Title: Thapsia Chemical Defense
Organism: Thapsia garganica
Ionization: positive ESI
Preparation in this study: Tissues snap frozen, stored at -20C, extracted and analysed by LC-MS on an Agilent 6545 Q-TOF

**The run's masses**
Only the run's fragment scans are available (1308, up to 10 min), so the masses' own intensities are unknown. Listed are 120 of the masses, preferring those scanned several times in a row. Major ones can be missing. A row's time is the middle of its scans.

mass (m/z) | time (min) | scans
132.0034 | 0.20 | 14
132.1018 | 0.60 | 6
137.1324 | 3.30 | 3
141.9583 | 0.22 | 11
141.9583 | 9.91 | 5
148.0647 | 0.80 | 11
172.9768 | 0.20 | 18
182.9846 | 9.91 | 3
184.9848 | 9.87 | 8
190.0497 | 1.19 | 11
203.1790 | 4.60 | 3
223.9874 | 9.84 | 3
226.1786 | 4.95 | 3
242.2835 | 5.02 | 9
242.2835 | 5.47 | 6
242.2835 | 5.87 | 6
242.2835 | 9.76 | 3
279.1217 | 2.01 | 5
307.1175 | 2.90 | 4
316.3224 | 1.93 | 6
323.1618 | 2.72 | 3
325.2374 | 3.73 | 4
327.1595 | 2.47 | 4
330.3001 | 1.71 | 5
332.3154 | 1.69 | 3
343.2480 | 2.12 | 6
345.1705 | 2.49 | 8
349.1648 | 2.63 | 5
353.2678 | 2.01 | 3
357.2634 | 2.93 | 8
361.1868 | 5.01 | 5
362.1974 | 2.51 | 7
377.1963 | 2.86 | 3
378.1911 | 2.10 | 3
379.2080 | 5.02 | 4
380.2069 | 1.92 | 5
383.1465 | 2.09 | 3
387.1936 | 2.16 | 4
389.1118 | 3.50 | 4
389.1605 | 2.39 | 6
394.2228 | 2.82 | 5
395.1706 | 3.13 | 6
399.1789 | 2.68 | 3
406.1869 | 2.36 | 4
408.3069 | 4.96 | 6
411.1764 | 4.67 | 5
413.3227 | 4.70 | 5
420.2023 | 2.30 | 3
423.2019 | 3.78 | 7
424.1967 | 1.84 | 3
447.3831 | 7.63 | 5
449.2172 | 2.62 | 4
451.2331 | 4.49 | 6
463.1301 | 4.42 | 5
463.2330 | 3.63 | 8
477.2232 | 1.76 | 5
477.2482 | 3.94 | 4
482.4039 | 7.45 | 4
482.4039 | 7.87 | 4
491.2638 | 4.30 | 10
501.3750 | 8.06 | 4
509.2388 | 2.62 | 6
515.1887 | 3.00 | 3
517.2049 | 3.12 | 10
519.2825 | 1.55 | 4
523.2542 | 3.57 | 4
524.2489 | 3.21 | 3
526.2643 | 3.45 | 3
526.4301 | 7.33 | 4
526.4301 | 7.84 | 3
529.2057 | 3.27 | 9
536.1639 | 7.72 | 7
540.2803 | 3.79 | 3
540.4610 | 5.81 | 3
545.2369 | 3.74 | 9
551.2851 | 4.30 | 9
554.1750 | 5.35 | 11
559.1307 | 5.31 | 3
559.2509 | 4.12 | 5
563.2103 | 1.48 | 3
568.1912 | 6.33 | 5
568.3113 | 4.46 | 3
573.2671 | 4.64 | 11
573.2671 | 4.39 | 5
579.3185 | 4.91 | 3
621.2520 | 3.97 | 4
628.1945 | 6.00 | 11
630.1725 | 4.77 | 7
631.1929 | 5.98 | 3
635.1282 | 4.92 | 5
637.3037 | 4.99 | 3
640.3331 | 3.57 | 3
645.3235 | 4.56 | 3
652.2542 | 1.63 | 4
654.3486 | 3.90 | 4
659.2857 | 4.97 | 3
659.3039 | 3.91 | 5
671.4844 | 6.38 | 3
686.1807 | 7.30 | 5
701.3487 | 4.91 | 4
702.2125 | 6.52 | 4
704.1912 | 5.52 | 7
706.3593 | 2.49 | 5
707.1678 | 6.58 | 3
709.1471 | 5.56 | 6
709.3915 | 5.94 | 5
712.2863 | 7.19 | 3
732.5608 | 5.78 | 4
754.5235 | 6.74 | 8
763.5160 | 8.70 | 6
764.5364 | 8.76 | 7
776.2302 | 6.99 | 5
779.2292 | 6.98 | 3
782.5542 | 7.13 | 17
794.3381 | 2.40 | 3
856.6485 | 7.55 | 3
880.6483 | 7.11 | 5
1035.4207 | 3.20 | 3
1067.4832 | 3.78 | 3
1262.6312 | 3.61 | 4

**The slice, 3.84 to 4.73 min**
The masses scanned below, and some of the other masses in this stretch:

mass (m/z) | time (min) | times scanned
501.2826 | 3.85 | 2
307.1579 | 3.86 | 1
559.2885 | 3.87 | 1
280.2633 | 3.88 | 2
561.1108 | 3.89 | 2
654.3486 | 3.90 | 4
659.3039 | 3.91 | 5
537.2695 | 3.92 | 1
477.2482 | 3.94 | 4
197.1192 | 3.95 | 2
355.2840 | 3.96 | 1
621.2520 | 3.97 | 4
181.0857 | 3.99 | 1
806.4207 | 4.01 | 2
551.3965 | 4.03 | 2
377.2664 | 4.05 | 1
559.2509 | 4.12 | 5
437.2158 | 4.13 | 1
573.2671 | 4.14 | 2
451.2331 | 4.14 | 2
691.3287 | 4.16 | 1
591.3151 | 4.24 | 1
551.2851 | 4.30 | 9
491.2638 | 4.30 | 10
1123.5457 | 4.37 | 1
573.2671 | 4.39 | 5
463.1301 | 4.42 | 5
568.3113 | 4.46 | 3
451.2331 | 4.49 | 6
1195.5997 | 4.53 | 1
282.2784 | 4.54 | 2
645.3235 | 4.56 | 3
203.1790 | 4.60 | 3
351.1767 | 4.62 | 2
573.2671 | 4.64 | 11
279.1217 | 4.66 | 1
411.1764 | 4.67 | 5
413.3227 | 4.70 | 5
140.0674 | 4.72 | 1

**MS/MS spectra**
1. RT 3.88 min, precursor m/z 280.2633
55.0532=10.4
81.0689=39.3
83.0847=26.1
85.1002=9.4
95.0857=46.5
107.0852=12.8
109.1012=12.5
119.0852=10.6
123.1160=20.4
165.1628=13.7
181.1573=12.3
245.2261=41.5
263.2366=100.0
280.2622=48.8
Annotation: Ion formula C18H34NO+; adduct and structure open.
Fragment ions: 280.2622 C18H34NO+ (precursor) | 263.2366 C18H31O+ (NH3 lost) | 245.2261 C18H29+ (H2O + NH3 lost) | 181.1573 C12H21O+ (C6H13N lost) | 165.1628 C12H21+ | 123.1160 C9H15+ | 119.0852 C9H11+ | 109.1012 C8H13+ | 107.0852 C8H11+ | 95.0857 C7H11+ | 85.1002 C6H13+ | 83.0847 C6H11+ | 81.0689 C6H9+ | 55.0532 C4H7+

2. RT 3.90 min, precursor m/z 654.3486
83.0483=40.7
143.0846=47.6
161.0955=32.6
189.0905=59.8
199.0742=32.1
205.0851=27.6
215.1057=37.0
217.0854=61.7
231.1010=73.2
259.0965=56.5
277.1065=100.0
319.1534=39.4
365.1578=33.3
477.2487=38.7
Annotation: Likely formula C33H48O12 ([M+NH4]+, ion C33H52NO12+). Likely class: Carboxylic acids and derivatives.
Fragment ions: 477.2487 C26H37O8+ | 365.1578 C19H25O7+ | 319.1534 C18H23O5+ | 277.1065 C15H17O5+ | 259.0965 C15H15O4+ | 231.1010 C14H15O3+ | 217.0854 C13H13O3+ | 215.1057 C14H15O2+ | 205.0851 C12H13O3+ | 199.0742 C13H11O2+ | 189.0905 C12H13O2+ | 161.0955 C11H13O+ | 143.0846 C11H11+ | 83.0483 C5H7O+
Chance of each structure for C33H48O12 [M+NH4]+: CC=C(C)C(=O)OC1C(C)=C2C(C1OC(=O)CCCCCC)C(C)(OC(C)=O)CC(OC(=O)CCC)C1(O)C2OC(=O)C1(C)O (in silico) (0.13) | CC=C(C)C(=O)OC1C(C)=C2C(C1OC(=O)CCCCCCC)C(C)(OC(C)=O)CC(OC(=O)CC)C1(O)C2OC(=O)C1(C)O (0.07) | CC=C(C)C(=O)OC1C(C)=C2C(C1OC(=O)CCCCC)C(C)(OC(C)=O)CC(OC(=O)CCC)C1(O)C2OC2OCOC21C (0.03) | something else (0.77)

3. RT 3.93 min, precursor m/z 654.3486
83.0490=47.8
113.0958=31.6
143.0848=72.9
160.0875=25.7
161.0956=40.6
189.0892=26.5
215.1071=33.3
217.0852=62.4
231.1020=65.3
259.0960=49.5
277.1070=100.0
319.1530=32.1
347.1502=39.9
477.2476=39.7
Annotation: Likely formula C33H48O12 ([M+NH4]+, ion C33H52NO12+). Likely class: Carboxylic acids and derivatives.
Fragment ions: 477.2476 C26H37O8+ | 347.1502 C19H23O6+ | 319.1530 C18H23O5+ | 277.1070 C15H17O5+ | 259.0960 C15H15O4+ | 231.1020 C14H15O3+ | 217.0852 C13H13O3+ | 215.1071 C14H15O2+ | 189.0892 C12H13O2+ | 161.0956 C11H13O+ | 160.0875 C11H12O+• | 143.0848 C11H11+ | 113.0958 C7H13O+ | 83.0490 C5H7O+
Chance of each structure for C33H48O12 [M+NH4]+: CC=C(C)C(=O)OC1C(C)=C2C(C1OC(=O)CCCCCC)C(C)(OC(C)=O)CC(OC(=O)CCC)C1(O)C2OC(=O)C1(C)O (in silico) (0.13) | CC=C(C)C(=O)OC1C(C)=C2C(C1OC(=O)CCCCCCC)C(C)(OC(C)=O)CC(OC(=O)CC)C1(O)C2OC(=O)C1(C)O (0.07) | CC=C(C)C(=O)OC1C(C)=C2C(C1OC(=O)CCCCC)C(C)(OC(C)=O)CC(OC(=O)CCC)C1(O)C2OC2OCOC21C (0.03) | something else (0.77)

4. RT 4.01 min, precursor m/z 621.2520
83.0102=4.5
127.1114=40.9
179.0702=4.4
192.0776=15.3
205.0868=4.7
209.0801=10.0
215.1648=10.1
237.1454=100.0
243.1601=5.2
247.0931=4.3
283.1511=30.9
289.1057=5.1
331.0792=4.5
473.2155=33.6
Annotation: Likely formula C29H42O13 ([M+Na]+, ion C29H42NaO13+). Likely class: Benzodioxoles.
Fragment ions: 283.1511 C13H24NaO5+ | 247.0931 C12H16NaO4+ | 243.1601 C13H23O4+ | 237.1454 C12H22NaO3+ | 215.1648 C12H23O3+ | 209.0801 C11H13O4+ | 205.0868 C12H13O3+ | 192.0776 C11H12O3+• | 179.0702 C10H11O3+ | 127.1114 C8H15O+ | 83.0102 C2H4NaO2+

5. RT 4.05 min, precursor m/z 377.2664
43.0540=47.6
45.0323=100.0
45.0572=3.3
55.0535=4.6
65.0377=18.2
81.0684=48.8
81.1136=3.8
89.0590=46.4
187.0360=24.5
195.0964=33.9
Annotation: A weak lead: MG 18:2, C21H38O4, [M+Na]+. This ion alone may not settle the call.
Fragment ions: 65.0377 C5H5+ | 55.0535 C4H7+ | 45.0323 C2H5O+ | 43.0540 C3H7+

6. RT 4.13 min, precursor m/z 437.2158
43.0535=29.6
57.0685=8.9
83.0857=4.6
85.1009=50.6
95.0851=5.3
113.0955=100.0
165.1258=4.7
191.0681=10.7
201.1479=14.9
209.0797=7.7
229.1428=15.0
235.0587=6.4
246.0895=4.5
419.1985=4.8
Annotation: Low-mass fragments fit 95.0851 C7H11+, 85.1009 C6H13+, 43.0535 C3H7+. No confident formula. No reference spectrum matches.

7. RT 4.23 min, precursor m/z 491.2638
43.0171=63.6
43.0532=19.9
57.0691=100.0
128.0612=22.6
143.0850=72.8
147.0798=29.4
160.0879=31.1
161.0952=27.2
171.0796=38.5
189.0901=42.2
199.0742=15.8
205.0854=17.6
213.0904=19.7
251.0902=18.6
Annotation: Ion formula C27H39O8+; adduct and structure open.
Fragment ions: 251.0902 C13H15O5+ | 213.0904 C14H13O2+ | 205.0854 C12H13O3+ | 199.0742 C13H11O2+ | 189.0901 C12H13O2+ | 171.0796 C12H11O+ | 161.0952 C11H13O+ | 160.0879 C11H12O+• | 147.0798 C10H11O+ | 143.0850 C11H11+ | 128.0612 C10H8+• | 57.0691 C4H9+ | 43.0532 C3H7+ | 43.0171 C2H3O+

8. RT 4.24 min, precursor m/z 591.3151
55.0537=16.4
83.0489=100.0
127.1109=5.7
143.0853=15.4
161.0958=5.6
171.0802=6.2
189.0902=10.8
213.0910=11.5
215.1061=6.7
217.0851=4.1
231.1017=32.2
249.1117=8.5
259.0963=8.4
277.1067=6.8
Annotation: Tentative composition C32H47O10+.
Fragment ions: 277.1067 C15H17O5+ | 259.0963 C15H15O4+ | 249.1117 C14H17O4+ | 231.1017 C14H15O3+ | 217.0851 C13H13O3+ | 215.1061 C14H15O2+ | 213.0910 C14H13O2+ | 189.0902 C12H13O2+ | 171.0802 C12H11O+ | 161.0958 C11H13O+ | 143.0853 C11H11+ | 127.1109 C8H15O+ | 83.0489 C5H7O+ | 55.0537 C4H7+

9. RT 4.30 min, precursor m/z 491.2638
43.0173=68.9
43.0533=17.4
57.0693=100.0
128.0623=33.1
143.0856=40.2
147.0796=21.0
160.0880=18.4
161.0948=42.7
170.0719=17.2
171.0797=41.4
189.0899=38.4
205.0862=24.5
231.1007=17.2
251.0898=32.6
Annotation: Ion formula C27H39O8+; adduct and structure open.
Fragment ions: 251.0898 C13H15O5+ | 231.1007 C14H15O3+ | 205.0862 C12H13O3+ | 189.0899 C12H13O2+ | 171.0797 C12H11O+ | 170.0719 C12H10O+• | 161.0948 C11H13O+ | 160.0880 C11H12O+• | 147.0796 C10H11O+ | 143.0856 C11H11+ | 128.0623 C10H8+• | 57.0693 C4H9+ | 43.0533 C3H7+ | 43.0173 C2H3O+

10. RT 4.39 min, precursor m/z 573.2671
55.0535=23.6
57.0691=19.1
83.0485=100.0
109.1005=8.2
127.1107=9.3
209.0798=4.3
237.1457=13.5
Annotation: [M+Na]+ of C29H42O10, probably Neohelmanthicin B, CC=C(C)C(=O)OC(c1cc(OC)c2c(c1)OCO2)C(C)OC(=O)C(C)(O)C(C)OC(=O)CCCCCCC.
Fragment ions: 237.1457 C12H22NaO3+ | 209.0798 C11H13O4+ | 127.1107 C8H15O+ | 109.1005 C8H13+ | 83.0485 C5H7O+ | 57.0691 C4H9+ | 55.0535 C4H7+
Chance of each structure for C29H42O10 [M+Na]+: Neohelmanthicin B, CC=C(C)C(=O)OC(c1cc(OC)c2c(c1)OCO2)C(C)OC(=O)C(C)(O)C(C)OC(=O)CCCCCCC (0.77) | something else (0.23)

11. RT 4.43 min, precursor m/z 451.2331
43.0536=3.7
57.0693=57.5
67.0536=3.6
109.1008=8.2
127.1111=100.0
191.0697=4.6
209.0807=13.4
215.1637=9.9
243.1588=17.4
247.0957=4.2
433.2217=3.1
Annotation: Candidate ion formulas, none certain: C24H35O8+ 0.79; C25H31N4O4+ 0.19. If right, neutral C24H34O8, [M+H]+. Under C24H35O8+: peaks explained: 247.0957 C14H15O4+, 243.1588 C13H23O4+, 215.1637 C12H23O3+, 209.0807 C11H13O4+, 191.0697 C11H11O3+, 127.1111 C8H15O+, 109.1008 C8H13+, 57.0693 C4H9+. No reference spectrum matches.

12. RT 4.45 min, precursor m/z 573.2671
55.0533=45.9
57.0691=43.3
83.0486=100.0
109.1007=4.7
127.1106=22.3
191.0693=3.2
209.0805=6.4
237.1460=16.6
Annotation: [M+Na]+ of C29H42O10, probably Neohelmanthicin B, CC=C(C)C(=O)OC(c1cc(OC)c2c(c1)OCO2)C(C)OC(=O)C(C)(O)C(C)OC(=O)CCCCCCC.
Fragment ions: 237.1460 C12H22NaO3+ | 209.0805 C11H13O4+ | 127.1106 C8H15O+ | 109.1007 C8H13+ | 83.0486 C5H7O+ | 57.0691 C4H9+ | 55.0533 C4H7+
Chance of each structure for C29H42O10 [M+Na]+: Neohelmanthicin B, CC=C(C)C(=O)OC(c1cc(OC)c2c(c1)OCO2)C(C)OC(=O)C(C)(O)C(C)OC(=O)CCCCCCC (0.77) | something else (0.23)

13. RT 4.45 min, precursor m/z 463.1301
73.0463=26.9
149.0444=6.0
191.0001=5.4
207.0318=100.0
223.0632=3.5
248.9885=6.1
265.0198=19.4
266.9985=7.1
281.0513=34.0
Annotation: Likely siloxane background ion.

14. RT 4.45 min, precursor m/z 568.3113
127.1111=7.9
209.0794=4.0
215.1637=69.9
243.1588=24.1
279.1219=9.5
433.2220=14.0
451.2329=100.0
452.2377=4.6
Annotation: Comes out with scan 10, and the two masses fit one molecule, C29H42O10, as [M+Na]+ there and [M+NH4]+ here. The ion is then C29H46NO10+.
Fragment ions: 451.2329 C24H35O8+ | 433.2220 C24H33O7+ | 279.1219 C15H19O5+ | 243.1588 C13H23O4+ | 215.1637 C12H23O3+ | 209.0794 C11H13O4+ | 127.1111 C8H15O+
Chance of each structure for C29H42O10 [M+NH4]+: Neohelmanthicin B, CC=C(C)C(=O)OC(c1cc(OC)c2c(c1)OCO2)C(C)OC(=O)C(C)(O)C(C)OC(=O)CCCCCCC (0.39) | something else (0.61)

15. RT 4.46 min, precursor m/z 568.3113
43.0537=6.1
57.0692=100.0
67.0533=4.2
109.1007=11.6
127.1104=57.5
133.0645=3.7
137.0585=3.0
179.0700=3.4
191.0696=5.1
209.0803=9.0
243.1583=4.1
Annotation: Comes out with scan 10, and the two masses fit one molecule, C29H42O10, as [M+Na]+ there and [M+NH4]+ here. The ion is then C29H46NO10+.
Fragment ions: 243.1583 C13H23O4+ | 209.0803 C11H13O4+ | 191.0696 C11H11O3+ | 127.1104 C8H15O+ | 109.1007 C8H13+ | 67.0533 C5H7+ | 57.0692 C4H9+ | 43.0537 C3H7+
Chance of each structure for C29H42O10 [M+NH4]+: Neohelmanthicin B, CC=C(C)C(=O)OC(c1cc(OC)c2c(c1)OCO2)C(C)OC(=O)C(C)(O)C(C)OC(=O)CCCCCCC (0.35) | something else (0.65)

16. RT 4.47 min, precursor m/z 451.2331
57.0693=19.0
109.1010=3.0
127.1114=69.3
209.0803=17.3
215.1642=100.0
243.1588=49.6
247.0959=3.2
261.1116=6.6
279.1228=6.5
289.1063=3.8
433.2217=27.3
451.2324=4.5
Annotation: Neutral losses: H2O to 433.2217. Candidate ion formulas, none certain: C24H35O8+ 0.87; C25H31N4O4+ 0.12. If right, neutral C24H34O8, [M+H]+. Under C24H35O8+: assigned product ions: 433.2217 C24H33O7+, 279.1228 C15H19O5+, 261.1116 C15H17O4+, 243.1588 C13H23O4+, 215.1642 C12H23O3+, 209.0803 C11H13O4+, 127.1114 C8H15O+, 57.0693 C4H9+. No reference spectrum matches.

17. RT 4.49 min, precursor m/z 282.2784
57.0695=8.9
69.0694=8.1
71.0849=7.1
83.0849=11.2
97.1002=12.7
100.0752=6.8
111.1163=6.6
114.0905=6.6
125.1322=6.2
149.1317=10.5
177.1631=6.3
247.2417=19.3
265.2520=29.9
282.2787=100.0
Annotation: A weak lead: FA 18:1 amide, C18H35NO, [M+H]+.
Fragment ions: 282.2787 C18H36NO+ (precursor) | 265.2520 C18H33O+ (NH3 lost) | 247.2417 C18H31+ (H2O + NH3 lost) | 149.1317 C11H17+ | 125.1322 C9H17+ | 114.0905 C6H12NO+ | 111.1163 C8H15+ | 100.0752 C5H10NO+ | 97.1002 C7H13+ | 83.0849 C6H11+ | 71.0849 C5H11+ | 69.0694 C5H9+ | 57.0695 C4H9+

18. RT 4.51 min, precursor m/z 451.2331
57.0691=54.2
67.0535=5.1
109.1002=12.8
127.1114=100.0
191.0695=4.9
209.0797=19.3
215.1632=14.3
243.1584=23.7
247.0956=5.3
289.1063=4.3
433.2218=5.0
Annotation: Candidate ion formulas, none certain: C24H35O8+ 0.81; C25H31N4O4+ 0.09; C23H36N2O5P+ 0.09. If right, neutral C24H34O8, [M+H]+. Under C24H35O8+: peaks explained: 433.2218 C24H33O7+, 289.1063 C16H17O5+, 247.0956 C14H15O4+, 243.1584 C13H23O4+, 215.1632 C12H23O3+, 209.0797 C11H13O4+, 191.0695 C11H11O3+, 127.1114 C8H15O+, 109.1002 C8H13+, 67.0535 C5H7+, 57.0691 C4H9+. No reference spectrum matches.

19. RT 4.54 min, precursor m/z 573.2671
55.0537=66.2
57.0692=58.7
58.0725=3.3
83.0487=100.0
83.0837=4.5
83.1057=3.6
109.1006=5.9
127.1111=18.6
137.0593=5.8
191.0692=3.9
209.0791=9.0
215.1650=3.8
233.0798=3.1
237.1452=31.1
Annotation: [M+Na]+ of C29H42O10, probably Neohelmanthicin B, CC=C(C)C(=O)OC(c1cc(OC)c2c(c1)OCO2)C(C)OC(=O)C(C)(O)C(C)OC(=O)CCCCCCC.
Fragment ions: 237.1452 C12H22NaO3+ | 137.0593 C8H9O2+ | 127.1111 C8H15O+ | 109.1006 C8H13+ | 83.0487 C5H7O+ | 57.0692 C4H9+ | 55.0537 C4H7+
Chance of each structure for C29H42O10 [M+Na]+: Neohelmanthicin B, CC=C(C)C(=O)OC(c1cc(OC)c2c(c1)OCO2)C(C)OC(=O)C(C)(O)C(C)OC(=O)CCCCCCC (0.77) | something else (0.23)

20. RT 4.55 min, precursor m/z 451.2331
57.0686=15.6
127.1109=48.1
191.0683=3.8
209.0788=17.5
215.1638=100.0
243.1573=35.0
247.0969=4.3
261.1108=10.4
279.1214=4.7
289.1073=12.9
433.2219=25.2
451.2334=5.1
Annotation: Neutral losses: H2O to 433.2219. Candidate ion formulas, none certain: C25H31N4O4+ 0.57. If right, neutral C25H30N4O4, [M+H]+. Under C25H31N4O4+: assigned ions: 433.2219 C25H29N4O3+, 289.1073 C17H13N4O+, 261.1108 C15H17O4+, 215.1638 C12H23O3+, 127.1109 C8H15O+, 57.0686 C4H9+. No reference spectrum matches.

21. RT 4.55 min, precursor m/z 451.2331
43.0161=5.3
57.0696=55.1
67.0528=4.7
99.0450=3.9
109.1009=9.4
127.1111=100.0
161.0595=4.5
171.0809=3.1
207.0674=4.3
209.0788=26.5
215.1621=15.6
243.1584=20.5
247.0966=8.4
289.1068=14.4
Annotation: Low-mass fragments fit 109.1009 C8H13+, 57.0696 C4H9+. Candidate ion formulas, none certain: C25H31N4O4+ 0.18. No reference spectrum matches.

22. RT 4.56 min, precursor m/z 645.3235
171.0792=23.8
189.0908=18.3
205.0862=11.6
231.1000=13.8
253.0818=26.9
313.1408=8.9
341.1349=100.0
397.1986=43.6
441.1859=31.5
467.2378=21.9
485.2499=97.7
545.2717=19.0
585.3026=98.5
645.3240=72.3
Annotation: Likely formula C33H50O11 ([M+Na]+, ion C33H50NaO11+). Likely class: Carboxylic acids and derivatives.
Fragment ions: 645.3240 C33H50NaO11+ (precursor) | 585.3026 C31H46NaO9+ (C2H4O2 lost) | 467.2378 C26H36NaO6+ | 441.1859 C23H30NaO7+ | 341.1349 C18H22NaO5+ | 253.0818 C14H14NaO3+ | 205.0862 C12H13O3+ | 189.0908 C12H13O2+ | 171.0792 C12H11O+
Chance of each structure for C33H50O11 [M+Na]+: CC=C(C)C(=O)OC1C(C)=C2C(C1OC(=O)CCCCCCC)C(C)(OC(C)=O)CC(OC(=O)CCC)C1(O)CC(O)OC21 (in silico) (0.06) | CC=C(C)C(=O)OC1C(C)=C2C(C1OC(=O)CCCCCCC)C(C)(OC(C)=O)CC(OC(=O)CCC)C1(O)C(O)COC21 (in silico) (0.04) | something else (0.90)

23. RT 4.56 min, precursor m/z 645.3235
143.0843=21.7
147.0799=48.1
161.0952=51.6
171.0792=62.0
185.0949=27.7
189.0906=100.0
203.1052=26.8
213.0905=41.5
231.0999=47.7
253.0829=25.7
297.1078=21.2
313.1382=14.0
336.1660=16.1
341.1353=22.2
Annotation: Tentative composition C33H50NaO11+. This scan alone may not settle the call.
Fragment ions: 313.1382 C17H22NaO4+ | 297.1078 C16H18NaO4+ | 253.0829 C14H14NaO3+ | 213.0905 C14H13O2+ | 189.0906 C12H13O2+ | 185.0949 C13H13O+ | 171.0792 C12H11O+ | 161.0952 C11H13O+ | 147.0799 C10H11O+ | 143.0843 C11H11+

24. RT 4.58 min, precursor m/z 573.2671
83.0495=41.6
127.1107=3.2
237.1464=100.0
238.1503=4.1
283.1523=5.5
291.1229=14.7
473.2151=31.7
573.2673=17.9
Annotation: [M+Na]+ of C29H42O10, probably Neohelmanthicin B, CC=C(C)C(=O)OC(c1cc(OC)c2c(c1)OCO2)C(C)OC(=O)C(C)(O)C(C)OC(=O)CCCCCCC.
Fragment ions: 573.2673 C29H42NaO10+ (precursor) | 291.1229 C16H19O5+ | 83.0495 C5H7O+
Chance of each structure for C29H42O10 [M+Na]+: Neohelmanthicin B, CC=C(C)C(=O)OC(c1cc(OC)c2c(c1)OCO2)C(C)OC(=O)C(C)(O)C(C)OC(=O)CCCCCCC (0.71) | something else (0.29)

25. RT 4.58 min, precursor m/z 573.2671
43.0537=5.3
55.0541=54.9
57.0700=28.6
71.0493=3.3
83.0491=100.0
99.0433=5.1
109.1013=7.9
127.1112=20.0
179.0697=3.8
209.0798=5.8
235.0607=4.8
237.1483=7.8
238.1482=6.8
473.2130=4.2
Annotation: [M+Na]+ of C29H42O10, probably Neohelmanthicin B, CC=C(C)C(=O)OC(c1cc(OC)c2c(c1)OCO2)C(C)OC(=O)C(C)(O)C(C)OC(=O)CCCCCCC.
Fragment ions: 237.1483 C14H21O3+ | 235.0607 C12H11O5+ | 209.0798 C11H13O4+ | 127.1112 C8H15O+ | 109.1013 C8H13+ | 99.0433 C5H7O2+ | 83.0491 C5H7O+ | 57.0700 C4H9+ | 55.0541 C4H7+ | 43.0537 C3H7+
Chance of each structure for C29H42O10 [M+Na]+: Neohelmanthicin B, CC=C(C)C(=O)OC(c1cc(OC)c2c(c1)OCO2)C(C)OC(=O)C(C)(O)C(C)OC(=O)CCCCCCC (0.75) | something else (0.25)

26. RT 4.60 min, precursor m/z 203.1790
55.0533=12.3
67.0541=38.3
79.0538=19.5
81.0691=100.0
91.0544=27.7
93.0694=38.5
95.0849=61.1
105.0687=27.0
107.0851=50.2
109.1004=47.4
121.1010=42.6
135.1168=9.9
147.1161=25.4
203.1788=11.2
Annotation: Ion formula C15H23+; adduct and structure open.
Fragment ions: 203.1788 C15H23+ (precursor) | 147.1161 C11H15+ (C4H8 lost) | 135.1168 C10H15+ (C5H8 lost) | 121.1010 C9H13+ (C6H10 lost) | 109.1004 C8H13+ (C7H10 lost) | 107.0851 C8H11+ (C7H12 lost) | 105.0687 C8H9+ (C7H14 lost) | 95.0849 C7H11+ | 93.0694 C7H9+ | 91.0544 C7H7+ | 81.0691 C6H9+ | 79.0538 C6H7+ | 67.0541 C5H7+ | 55.0533 C4H7+

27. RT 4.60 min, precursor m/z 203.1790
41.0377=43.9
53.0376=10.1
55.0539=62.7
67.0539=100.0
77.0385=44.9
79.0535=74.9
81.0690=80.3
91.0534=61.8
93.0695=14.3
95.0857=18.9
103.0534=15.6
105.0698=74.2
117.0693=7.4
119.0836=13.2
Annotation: Ion formula C15H23+; adduct and structure open.
Fragment ions: 117.0693 C9H9+ (C6H14 lost) | 105.0698 C8H9+ (C7H14 lost) | 103.0534 C8H7+ | 95.0857 C7H11+ | 93.0695 C7H9+ | 91.0534 C7H7+ | 81.0690 C6H9+ | 79.0535 C6H7+ | 77.0385 C6H5+ | 67.0539 C5H7+ | 55.0539 C4H7+ | 53.0376 C4H5+ | 41.0377 C3H5+

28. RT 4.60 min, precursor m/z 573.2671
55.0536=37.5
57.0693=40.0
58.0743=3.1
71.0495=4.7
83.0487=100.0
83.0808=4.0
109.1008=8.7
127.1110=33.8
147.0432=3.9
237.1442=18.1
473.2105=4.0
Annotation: [M+Na]+ of C29H42O10, probably Neohelmanthicin B, CC=C(C)C(=O)OC(c1cc(OC)c2c(c1)OCO2)C(C)OC(=O)C(C)(O)C(C)OC(=O)CCCCCCC.
Fragment ions: 473.2105 C24H34NaO8+ | 237.1442 C12H22NaO3+ | 127.1110 C8H15O+ | 109.1008 C8H13+ | 83.0487 C5H7O+ | 71.0495 C4H7O+ | 57.0693 C4H9+ | 55.0536 C4H7+
Chance of each structure for C29H42O10 [M+Na]+: Neohelmanthicin B, CC=C(C)C(=O)OC(c1cc(OC)c2c(c1)OCO2)C(C)OC(=O)C(C)(O)C(C)OC(=O)CCCCCCC (0.76) | something else (0.24)

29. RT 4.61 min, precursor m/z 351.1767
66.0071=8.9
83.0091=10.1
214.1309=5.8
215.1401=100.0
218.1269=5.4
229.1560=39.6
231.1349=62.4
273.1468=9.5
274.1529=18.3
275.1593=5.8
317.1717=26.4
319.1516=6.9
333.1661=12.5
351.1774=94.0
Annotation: Likely formula C17H28O6 ([M+Na]+, ion C17H28NaO6+).
Fragment ions: 351.1774 C17H28NaO6+ (precursor) | 333.1661 C17H26NaO5+ (H2O lost) | 319.1516 C16H24NaO5+ (CH4O lost) | 275.1593 C15H24NaO3+ (C2H4O3 lost) | 274.1529 C15H23NaO3+• | 231.1349 C13H20NaO2+ | 229.1560 C14H22NaO+ | 215.1401 C13H20NaO+ | 83.0091 C2H4NaO2+

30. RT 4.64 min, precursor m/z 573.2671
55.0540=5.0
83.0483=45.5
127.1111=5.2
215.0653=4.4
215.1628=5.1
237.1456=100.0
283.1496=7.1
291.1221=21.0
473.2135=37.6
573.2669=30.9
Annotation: [M+Na]+ of C29H42O10, probably Neohelmanthicin B, CC=C(C)C(=O)OC(c1cc(OC)c2c(c1)OCO2)C(C)OC(=O)C(C)(O)C(C)OC(=O)CCCCCCC. Likely class: Benzodioxoles.
Fragment ions: 573.2669 C29H42NaO10+ (precursor) | 291.1221 C16H19O5+ | 237.1456 C12H22NaO3+ | 215.1628 C12H23O3+ | 127.1111 C8H15O+ | 83.0483 C5H7O+ | 55.0540 C4H7+
Chance of each structure for C29H42O10 [M+Na]+: Neohelmanthicin B, CC=C(C)C(=O)OC(c1cc(OC)c2c(c1)OCO2)C(C)OC(=O)C(C)(O)C(C)OC(=O)CCCCCCC (0.71) | something else (0.29)

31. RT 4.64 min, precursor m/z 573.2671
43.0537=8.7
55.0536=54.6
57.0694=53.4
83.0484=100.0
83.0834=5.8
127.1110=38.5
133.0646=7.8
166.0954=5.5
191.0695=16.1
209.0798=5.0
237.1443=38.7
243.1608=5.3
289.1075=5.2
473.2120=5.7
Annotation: [M+Na]+ of C29H42O10, probably Neohelmanthicin B, CC=C(C)C(=O)OC(c1cc(OC)c2c(c1)OCO2)C(C)OC(=O)C(C)(O)C(C)OC(=O)CCCCCCC.
Fragment ions: 473.2120 C24H34NaO8+ | 289.1075 C16H17O5+ | 237.1443 C12H22NaO3+ | 209.0798 C11H13O4+ | 191.0695 C11H11O3+ | 133.0646 C9H9O+ | 127.1110 C8H15O+ | 83.0484 C5H7O+ | 57.0694 C4H9+ | 55.0536 C4H7+ | 43.0537 C3H7+
Chance of each structure for C29H42O10 [M+Na]+: Neohelmanthicin B, CC=C(C)C(=O)OC(c1cc(OC)c2c(c1)OCO2)C(C)OC(=O)C(C)(O)C(C)OC(=O)CCCCCCC (0.76) | something else (0.24)

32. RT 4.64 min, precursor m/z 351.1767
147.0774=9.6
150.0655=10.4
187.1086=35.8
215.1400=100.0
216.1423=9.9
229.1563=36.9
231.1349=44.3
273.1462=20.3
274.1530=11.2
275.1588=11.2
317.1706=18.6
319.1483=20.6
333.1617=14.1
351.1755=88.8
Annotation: Likely formula C17H28O6 ([M+Na]+, ion C17H28NaO6+).
Fragment ions: 351.1755 C17H28NaO6+ (precursor) | 274.1530 C15H23NaO3+• | 231.1349 C13H20NaO2+ | 229.1563 C14H22NaO+ | 215.1400 C13H20NaO+ | 187.1086 C11H16NaO+ | 147.0774 C8H12NaO+

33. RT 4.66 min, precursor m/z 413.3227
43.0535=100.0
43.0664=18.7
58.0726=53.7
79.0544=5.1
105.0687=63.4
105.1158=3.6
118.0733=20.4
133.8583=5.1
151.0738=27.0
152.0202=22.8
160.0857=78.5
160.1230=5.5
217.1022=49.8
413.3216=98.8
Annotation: Likely formula C22H46O5 ([M+Na]+, ion C22H46NaO5+). This scan alone may not settle the call.
Fragment ions: 413.3216 C22H46NaO5+ (precursor) | 105.0687 C8H9+ | 79.0544 C6H7+ | 43.0535 C3H7+
Chance of each structure for C22H46O5 [M+Na]+: 2-[2-[2-(2-tetradecoxyethoxy)ethoxy]ethoxy]ethanol, CCCCCCCCCCCCCCOCCOCCOCCOCCO (0.35) | something else (0.65)

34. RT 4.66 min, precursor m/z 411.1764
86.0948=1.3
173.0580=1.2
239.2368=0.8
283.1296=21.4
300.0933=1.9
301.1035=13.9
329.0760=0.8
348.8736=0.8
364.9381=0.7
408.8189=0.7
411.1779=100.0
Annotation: Tentative composition C22H28NaO6+.
Fragment ions: 411.1779 C22H28NaO6+ (precursor) | 301.1035 C15H18NaO5+ | 283.1296 C16H20NaO3+ | 173.0580 C9H10NaO2+

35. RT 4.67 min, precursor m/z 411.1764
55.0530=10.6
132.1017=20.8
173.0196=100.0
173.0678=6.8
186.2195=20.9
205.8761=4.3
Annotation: Tentative composition C22H28NaO6+.
Fragment ions: 173.0196 C8H6NaO3+ | 55.0530 C4H7+

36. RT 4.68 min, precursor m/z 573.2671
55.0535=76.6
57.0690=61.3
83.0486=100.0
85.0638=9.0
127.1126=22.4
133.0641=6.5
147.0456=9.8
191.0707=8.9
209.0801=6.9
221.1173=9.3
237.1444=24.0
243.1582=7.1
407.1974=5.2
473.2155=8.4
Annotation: [M+Na]+ of C29H42O10, probably Neohelmanthicin B, CC=C(C)C(=O)OC(c1cc(OC)c2c(c1)OCO2)C(C)OC(=O)C(C)(O)C(C)OC(=O)CCCCCCC.
Fragment ions: 243.1582 C13H23O4+ | 237.1444 C12H22NaO3+ | 221.1173 C13H17O3+ | 209.0801 C11H13O4+ | 191.0707 C11H11O3+ | 133.0641 C9H9O+ | 127.1126 C8H15O+ | 85.0638 C5H9O+ | 83.0486 C5H7O+ | 57.0690 C4H9+ | 55.0535 C4H7+
Chance of each structure for C29H42O10 [M+Na]+: Neohelmanthicin B, CC=C(C)C(=O)OC(c1cc(OC)c2c(c1)OCO2)C(C)OC(=O)C(C)(O)C(C)OC(=O)CCCCCCC (0.76) | something else (0.24)

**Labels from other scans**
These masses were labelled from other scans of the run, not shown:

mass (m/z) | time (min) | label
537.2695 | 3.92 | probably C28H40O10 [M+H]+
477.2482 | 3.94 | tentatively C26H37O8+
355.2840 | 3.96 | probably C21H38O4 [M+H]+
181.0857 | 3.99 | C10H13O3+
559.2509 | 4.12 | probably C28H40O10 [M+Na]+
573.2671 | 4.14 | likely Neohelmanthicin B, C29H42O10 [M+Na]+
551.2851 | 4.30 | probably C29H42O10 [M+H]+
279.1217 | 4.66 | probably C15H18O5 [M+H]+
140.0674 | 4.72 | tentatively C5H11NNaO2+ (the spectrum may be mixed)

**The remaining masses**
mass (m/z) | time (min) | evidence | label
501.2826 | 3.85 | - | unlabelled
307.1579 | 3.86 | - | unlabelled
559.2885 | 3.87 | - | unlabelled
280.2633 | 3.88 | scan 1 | C18H34NO+
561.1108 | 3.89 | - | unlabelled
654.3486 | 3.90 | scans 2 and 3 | probably C33H48O12 [M+NH4]+
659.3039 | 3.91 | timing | probably [M+Na]+ of the molecule that gives 654.3486 (C33H48O12)
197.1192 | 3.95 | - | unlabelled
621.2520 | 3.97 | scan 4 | probably C29H42O13 [M+Na]+
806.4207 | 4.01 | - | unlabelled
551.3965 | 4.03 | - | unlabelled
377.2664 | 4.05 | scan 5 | tentatively MG 18:2, C21H38O4 [M+Na]+
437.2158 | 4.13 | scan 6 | unlabelled
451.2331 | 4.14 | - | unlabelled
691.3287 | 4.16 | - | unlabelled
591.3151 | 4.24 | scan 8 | tentatively C32H47O10+
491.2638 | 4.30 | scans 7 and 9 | C27H39O8+
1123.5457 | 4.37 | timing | probably [2M+Na]+ of the molecule that gives 573.2671 (likely Neohelmanthicin B)
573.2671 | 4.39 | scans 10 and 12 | likely Neohelmanthicin B, C29H42O10 [M+Na]+
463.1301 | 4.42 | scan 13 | probably a siloxane background ion
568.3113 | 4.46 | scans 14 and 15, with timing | probably [M+NH4]+ of the molecule that gives 573.2671 (likely Neohelmanthicin B)
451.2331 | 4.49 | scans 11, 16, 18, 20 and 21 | unlabelled
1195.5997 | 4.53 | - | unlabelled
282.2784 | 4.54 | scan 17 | tentatively FA 18:1 amide, C18H35NO [M+H]+, usually a lab contaminant
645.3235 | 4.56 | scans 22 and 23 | probably C33H50O11 [M+Na]+
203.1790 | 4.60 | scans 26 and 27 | C15H23+
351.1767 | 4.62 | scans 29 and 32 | probably C17H28O6 [M+Na]+
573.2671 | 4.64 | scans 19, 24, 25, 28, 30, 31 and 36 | likely Neohelmanthicin B, C29H42O10 [M+Na]+
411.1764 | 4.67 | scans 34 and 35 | tentatively C22H28NaO6+
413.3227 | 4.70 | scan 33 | probably C22H46O5 [M+Na]+

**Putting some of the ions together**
- At 3.90 min, 2 masses probably come from one molecule, C33H48O12: 654.3486 [M+NH4]+ and 659.3039 [M+Na]+.
- At 4.39 min, 3 masses probably come from one molecule, likely Neohelmanthicin B (C29H42O10): 573.2671 [M+Na]+, 568.3113 [M+NH4]+ and 1123.5457 [2M+Na]+.